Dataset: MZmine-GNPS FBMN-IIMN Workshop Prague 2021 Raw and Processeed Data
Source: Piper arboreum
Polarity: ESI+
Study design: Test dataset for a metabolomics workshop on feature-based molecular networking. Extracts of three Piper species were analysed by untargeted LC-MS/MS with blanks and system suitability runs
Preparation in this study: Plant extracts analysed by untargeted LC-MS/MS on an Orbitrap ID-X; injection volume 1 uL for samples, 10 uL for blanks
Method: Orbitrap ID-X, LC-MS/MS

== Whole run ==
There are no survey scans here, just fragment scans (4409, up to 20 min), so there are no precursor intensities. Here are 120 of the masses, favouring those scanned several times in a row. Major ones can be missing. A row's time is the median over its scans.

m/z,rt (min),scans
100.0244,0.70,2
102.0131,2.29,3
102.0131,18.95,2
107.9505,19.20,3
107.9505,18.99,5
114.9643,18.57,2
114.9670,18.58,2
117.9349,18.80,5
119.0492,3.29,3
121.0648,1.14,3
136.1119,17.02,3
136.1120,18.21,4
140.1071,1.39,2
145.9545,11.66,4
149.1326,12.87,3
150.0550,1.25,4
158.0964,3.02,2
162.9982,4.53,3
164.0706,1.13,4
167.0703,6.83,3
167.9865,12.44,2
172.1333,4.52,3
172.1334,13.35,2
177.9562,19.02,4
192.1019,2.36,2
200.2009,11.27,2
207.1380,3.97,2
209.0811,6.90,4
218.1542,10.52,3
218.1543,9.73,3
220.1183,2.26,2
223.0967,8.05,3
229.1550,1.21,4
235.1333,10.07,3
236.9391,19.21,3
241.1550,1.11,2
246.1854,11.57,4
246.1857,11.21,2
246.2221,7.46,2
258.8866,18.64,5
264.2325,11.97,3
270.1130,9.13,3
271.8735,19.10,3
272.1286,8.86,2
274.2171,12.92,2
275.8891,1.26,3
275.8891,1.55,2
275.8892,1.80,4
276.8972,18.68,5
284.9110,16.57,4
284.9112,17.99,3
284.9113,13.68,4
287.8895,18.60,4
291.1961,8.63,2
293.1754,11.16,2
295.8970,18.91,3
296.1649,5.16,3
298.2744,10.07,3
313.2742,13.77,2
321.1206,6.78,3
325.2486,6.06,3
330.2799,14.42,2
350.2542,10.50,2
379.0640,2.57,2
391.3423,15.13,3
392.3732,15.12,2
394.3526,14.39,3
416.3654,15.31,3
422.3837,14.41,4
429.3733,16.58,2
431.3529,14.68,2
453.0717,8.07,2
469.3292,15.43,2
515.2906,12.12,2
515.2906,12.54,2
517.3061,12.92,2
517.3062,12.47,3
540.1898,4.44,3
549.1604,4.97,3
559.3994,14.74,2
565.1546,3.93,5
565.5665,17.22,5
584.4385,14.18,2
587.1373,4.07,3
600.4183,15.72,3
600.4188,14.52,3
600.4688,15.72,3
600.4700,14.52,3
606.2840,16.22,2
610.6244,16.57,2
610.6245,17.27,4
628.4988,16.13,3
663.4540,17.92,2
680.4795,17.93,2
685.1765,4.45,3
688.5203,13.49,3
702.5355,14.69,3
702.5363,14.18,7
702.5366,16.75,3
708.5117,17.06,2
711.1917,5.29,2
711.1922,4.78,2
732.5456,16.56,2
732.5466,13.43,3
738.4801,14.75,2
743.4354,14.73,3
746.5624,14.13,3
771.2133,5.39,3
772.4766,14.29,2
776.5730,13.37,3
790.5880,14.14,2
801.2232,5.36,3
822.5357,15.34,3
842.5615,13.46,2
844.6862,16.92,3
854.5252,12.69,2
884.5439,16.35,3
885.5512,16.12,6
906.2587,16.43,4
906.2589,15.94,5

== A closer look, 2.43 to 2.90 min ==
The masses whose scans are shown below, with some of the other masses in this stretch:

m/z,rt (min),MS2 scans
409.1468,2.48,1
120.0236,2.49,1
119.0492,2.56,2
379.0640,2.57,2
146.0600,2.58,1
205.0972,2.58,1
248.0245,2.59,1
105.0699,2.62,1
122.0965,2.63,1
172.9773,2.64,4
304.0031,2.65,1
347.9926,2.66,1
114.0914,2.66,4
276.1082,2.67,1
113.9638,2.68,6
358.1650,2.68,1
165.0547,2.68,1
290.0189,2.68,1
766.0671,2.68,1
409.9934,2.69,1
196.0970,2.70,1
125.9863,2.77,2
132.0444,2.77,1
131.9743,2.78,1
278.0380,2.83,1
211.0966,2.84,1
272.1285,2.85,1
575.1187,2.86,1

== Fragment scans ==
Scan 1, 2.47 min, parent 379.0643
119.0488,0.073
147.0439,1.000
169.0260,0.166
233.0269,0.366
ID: Tentatively Coumaroyl + C6H9O8, O=C(C=Cc1ccc(O)cc1)OC(C(=O)O)C(O)C(O)C(O)C(=O)O (C15H16O10, [M+Na]+). Confidence 0.67.
Assigned peaks:
  119.0488 C8H7O+
  147.0439 C9H7O2+
  169.0260 C9H6NaO2+
  233.0269 C6H10NaO8+
Structure candidates for C15H16O10 [M+Na]+, most likely first:
  Coumaroyl + C6H9O8, O=C(C=Cc1ccc(O)cc1)OC(C(=O)O)C(O)C(O)C(O)C(=O)O: 0.67
  not listed: 0.33

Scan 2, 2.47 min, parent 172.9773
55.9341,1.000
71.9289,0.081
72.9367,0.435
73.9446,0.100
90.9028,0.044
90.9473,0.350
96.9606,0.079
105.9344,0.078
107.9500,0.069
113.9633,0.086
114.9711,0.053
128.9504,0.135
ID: Likely inorganic or metal-containing ion. Confidence 0.80.

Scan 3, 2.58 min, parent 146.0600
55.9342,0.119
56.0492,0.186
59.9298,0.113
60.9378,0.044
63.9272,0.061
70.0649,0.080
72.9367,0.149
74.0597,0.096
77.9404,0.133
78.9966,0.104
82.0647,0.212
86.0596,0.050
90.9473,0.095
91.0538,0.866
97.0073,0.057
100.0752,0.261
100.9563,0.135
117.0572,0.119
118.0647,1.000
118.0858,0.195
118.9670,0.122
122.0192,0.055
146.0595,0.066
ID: Composition C9H8NO+; not identified further. May be an in-source fragment. Confidence 0.99.
Assigned peaks:
  91.0538 C7H7+ loss of C2HNO
  117.0572 C8H7N+•
  118.0647 C8H8N+ loss of CO
  146.0595 precursor

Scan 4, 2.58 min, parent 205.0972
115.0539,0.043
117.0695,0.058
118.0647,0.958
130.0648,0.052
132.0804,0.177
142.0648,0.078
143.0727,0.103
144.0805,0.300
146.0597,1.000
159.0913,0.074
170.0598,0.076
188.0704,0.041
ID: Neutral formula C11H12N2O2 ([M+H]+); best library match Tryptophan, SMILES NC(Cc1c[nH]c2ccccc12)C(=O)O.
Assigned peaks:
  115.0539 C9H7+ loss of C2H6N2O2
  117.0695 C9H9+ loss of C2H4N2O2
  118.0647 C8H8N+ (*c1c[nH]c2ccccc12)
  130.0648 C9H8N+ indolylmethyl (quinolinium)
  132.0804 C9H10N+ (*Cc1c[nH]c2ccccc12)
  142.0648 C10H8N+ loss of CH5NO2
  143.0727 C10H9N+•
  144.0805 C10H10N+ loss of CH3NO2
  146.0597 C9H8NO+ loss of C2H5NO
  159.0913 C10H11N2+ tryptophan immonium
  170.0598 C11H8NO+ loss of H2O + NH3
  188.0704 C11H10NO2+ loss of NH3

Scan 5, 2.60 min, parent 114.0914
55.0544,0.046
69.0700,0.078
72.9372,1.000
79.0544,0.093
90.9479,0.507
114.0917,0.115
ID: Tentative composition C6H12NO+. Some main peaks are unassigned, so the spectrum may be mixed.

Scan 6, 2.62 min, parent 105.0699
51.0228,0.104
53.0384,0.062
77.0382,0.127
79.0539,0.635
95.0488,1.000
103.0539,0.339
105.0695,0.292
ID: Composition C8H9+; not identified further.

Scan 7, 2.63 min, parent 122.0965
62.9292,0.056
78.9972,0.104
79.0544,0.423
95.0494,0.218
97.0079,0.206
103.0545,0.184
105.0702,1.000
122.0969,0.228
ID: Composition C8H12N+; not identified further. Confidence 1.00. Likely class: Benzene and substituted derivatives.
Assigned peaks:
  79.0544 C6H7+ loss of C2H5N
  105.0702 C8H9+ loss of NH3
  122.0969 precursor

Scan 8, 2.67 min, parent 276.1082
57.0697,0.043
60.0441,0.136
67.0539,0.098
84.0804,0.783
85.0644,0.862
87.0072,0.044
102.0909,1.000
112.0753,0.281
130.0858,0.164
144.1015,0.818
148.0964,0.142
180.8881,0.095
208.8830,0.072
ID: Composition C11H18NO7+; not identified further. Confidence 0.97. Likely class: Carboxylic acids and derivatives.
Assigned peaks:
  57.0697 C4H9+
  60.0441 C2H6NO+
  67.0539 C5H7+
  84.0804 C5H10N+
  85.0644 C5H9O+
  87.0072 C3H3O3+
  102.0909 C5H12NO+
  112.0753 C6H10NO+
  130.0858 C6H12NO2+
  144.1015 C7H14NO2+
  148.0964 C6H14NO3+

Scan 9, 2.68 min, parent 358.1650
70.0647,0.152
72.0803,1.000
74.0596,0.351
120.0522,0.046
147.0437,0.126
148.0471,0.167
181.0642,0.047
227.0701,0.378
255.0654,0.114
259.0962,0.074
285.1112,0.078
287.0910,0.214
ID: Tentative composition C20H24NO5+. Confidence 0.76.
Assigned peaks:
  70.0647 C4H8N+
  72.0803 C4H10N+
  74.0596 C3H8NO+
  147.0437 C9H7O2+
  181.0642 C13H9O+
  227.0701 C14H11O3+
  255.0654 C15H11O4+
  259.0962 C15H15O4+ loss of C5H9NO
  285.1112 C17H17O4+ loss of C3H7NO
  287.0910 C16H15O5+ loss of C4H9N

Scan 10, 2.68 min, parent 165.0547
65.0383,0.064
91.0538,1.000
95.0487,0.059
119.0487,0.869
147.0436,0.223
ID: Composition C9H9O3+; not identified further. Confidence 1.00. Likely class: Cinnamic acids and derivatives.
Assigned peaks:
  65.0383 C5H5+
  91.0538 C7H7+ loss of C2H2O3
  95.0487 C6H7O+ loss of C3H2O2
  119.0487 C8H7O+ loss of CH2O2
  147.0436 C9H7O2+ loss of H2O

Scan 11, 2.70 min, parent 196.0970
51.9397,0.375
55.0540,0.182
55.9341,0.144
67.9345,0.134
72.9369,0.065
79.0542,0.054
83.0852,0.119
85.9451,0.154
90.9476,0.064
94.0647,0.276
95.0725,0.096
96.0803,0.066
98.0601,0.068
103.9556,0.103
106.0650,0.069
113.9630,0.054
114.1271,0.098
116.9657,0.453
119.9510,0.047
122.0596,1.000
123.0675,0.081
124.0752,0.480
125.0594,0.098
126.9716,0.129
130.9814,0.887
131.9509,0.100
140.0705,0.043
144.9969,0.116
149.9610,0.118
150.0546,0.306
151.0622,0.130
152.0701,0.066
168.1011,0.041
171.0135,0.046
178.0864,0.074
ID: Tentative composition C10H14NO3+. Some main peaks are unassigned, so the spectrum may be mixed.

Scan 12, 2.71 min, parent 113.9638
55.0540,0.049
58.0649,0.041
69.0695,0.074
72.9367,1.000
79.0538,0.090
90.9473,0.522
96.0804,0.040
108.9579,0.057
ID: Reads as iron adduct ion (FeC2H4NO+). Confidence 0.97.

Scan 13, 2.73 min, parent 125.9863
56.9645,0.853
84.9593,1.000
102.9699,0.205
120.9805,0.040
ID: Reads as calcium adduct ion (CaC3H4NO2+). Confidence 0.65.

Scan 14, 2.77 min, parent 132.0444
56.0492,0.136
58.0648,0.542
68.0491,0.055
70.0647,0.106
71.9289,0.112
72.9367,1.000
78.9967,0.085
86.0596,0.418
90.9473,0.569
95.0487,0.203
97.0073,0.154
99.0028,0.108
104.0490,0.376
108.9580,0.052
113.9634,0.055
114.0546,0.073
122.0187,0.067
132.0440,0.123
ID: Composition C8H6NO+; not identified further. A better scan would help confirm this. Some main peaks are unassigned, so the spectrum may be mixed.

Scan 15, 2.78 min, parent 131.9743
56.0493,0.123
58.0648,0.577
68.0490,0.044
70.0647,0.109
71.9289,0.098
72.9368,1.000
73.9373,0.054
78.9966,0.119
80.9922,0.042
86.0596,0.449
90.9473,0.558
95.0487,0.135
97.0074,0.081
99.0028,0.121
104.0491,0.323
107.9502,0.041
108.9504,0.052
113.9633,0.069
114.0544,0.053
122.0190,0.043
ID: Likely inorganic or metal-containing ion. Confidence 0.80.

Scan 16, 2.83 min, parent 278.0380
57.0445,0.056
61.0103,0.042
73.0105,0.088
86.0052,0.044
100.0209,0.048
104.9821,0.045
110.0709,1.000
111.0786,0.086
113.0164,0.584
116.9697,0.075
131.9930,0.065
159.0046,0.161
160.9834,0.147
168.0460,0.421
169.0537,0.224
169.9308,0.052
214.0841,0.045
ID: Candidate ion formulas, none certain: C7H12N5O3S2+, score 0.27. By mass alone: 110.0709 C5H8N3+, 57.0445 C2H5N2+.

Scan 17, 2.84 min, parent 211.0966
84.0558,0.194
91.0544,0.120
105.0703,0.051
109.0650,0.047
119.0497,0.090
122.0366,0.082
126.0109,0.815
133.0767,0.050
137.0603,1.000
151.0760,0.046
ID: Tentative composition C11H15O4+. The call may need more than this one scan.

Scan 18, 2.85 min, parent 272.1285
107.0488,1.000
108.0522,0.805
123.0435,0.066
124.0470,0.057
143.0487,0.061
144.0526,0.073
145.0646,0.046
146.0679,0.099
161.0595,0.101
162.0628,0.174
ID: Composition C16H18NO3+; not identified further. Confidence 0.99.
Assigned peaks:
  107.0488 C7H7O+
  123.0435 C7H7O2+
  143.0487 C10H7O+
  145.0646 C10H9O+
  161.0595 C10H9O2+

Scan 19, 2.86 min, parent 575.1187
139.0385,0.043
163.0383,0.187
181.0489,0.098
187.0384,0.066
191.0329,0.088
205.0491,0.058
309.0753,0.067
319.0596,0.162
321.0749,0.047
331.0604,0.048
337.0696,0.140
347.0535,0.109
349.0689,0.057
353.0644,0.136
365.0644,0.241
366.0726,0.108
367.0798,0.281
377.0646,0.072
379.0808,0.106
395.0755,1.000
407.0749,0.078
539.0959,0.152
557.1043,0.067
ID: Likely formula C30H22O12 ([M+H]+, ion C30H23O12+). Confidence 0.95.
Assigned peaks:
  139.0385 C7H7O3+
  163.0383 C9H7O3+
  181.0489 C9H9O4+
  187.0384 C11H7O3+
  191.0329 C10H7O4+
  205.0491 C11H9O4+
  309.0753 C18H13O5+
  319.0596 C19H11O5+
  321.0749 C19H13O5+
  331.0604 C20H11O5+
  337.0696 C19H13O6+
  347.0535 C20H11O6+
  349.0689 C20H13O6+
  353.0644 C19H13O7+
  365.0644 C20H13O7+
  366.0726 C20H14O7+•
  367.0798 C20H15O7+
  377.0646 C21H13O7+
  379.0808 C21H15O7+
  395.0755 C21H15O8+
  407.0749 C22H15O8+
  539.0959 C30H19O10+ loss of 2 H2O
  557.1043 C30H21O11+ loss of H2O

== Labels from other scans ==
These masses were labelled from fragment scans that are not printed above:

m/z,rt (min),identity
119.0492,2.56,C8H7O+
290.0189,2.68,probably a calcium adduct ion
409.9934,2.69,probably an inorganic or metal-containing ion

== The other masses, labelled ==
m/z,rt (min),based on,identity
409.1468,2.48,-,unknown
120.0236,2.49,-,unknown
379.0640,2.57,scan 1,"tentatively Coumaroyl + C6H9O8, C15H16O10 [M+Na]+"
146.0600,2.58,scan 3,C9H8NO+
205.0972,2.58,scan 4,"putatively Tryptophan, C11H12N2O2 [M+H]+"
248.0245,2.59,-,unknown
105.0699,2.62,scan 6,probably C8H9+
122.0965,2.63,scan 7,C8H12N+
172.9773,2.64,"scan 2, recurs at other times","probably an inorganic or metal-containing ion (perhaps background, or a peak's tail)"
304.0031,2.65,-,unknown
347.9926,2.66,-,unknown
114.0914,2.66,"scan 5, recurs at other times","tentatively C6H12NO+ (the spectrum may be mixed) (perhaps background, or a peak's tail)"
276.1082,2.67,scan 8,C11H18NO7+
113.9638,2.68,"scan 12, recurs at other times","probably an iron adduct ion (perhaps background, or a peak's tail)"
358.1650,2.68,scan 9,tentatively C20H24NO5+
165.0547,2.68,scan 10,C9H9O3+
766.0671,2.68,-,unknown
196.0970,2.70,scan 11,tentatively C10H14NO3+ (the spectrum may be mixed)
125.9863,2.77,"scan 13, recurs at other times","probably a calcium adduct ion (perhaps background, or a peak's tail)"
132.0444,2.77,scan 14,probably C8H6NO+ (the spectrum may be mixed)
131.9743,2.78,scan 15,probably an inorganic or metal-containing ion
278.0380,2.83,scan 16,unknown
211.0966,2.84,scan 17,tentatively C11H15O4+
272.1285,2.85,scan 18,C16H18NO3+
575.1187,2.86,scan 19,probably C30H22O12 [M+H]+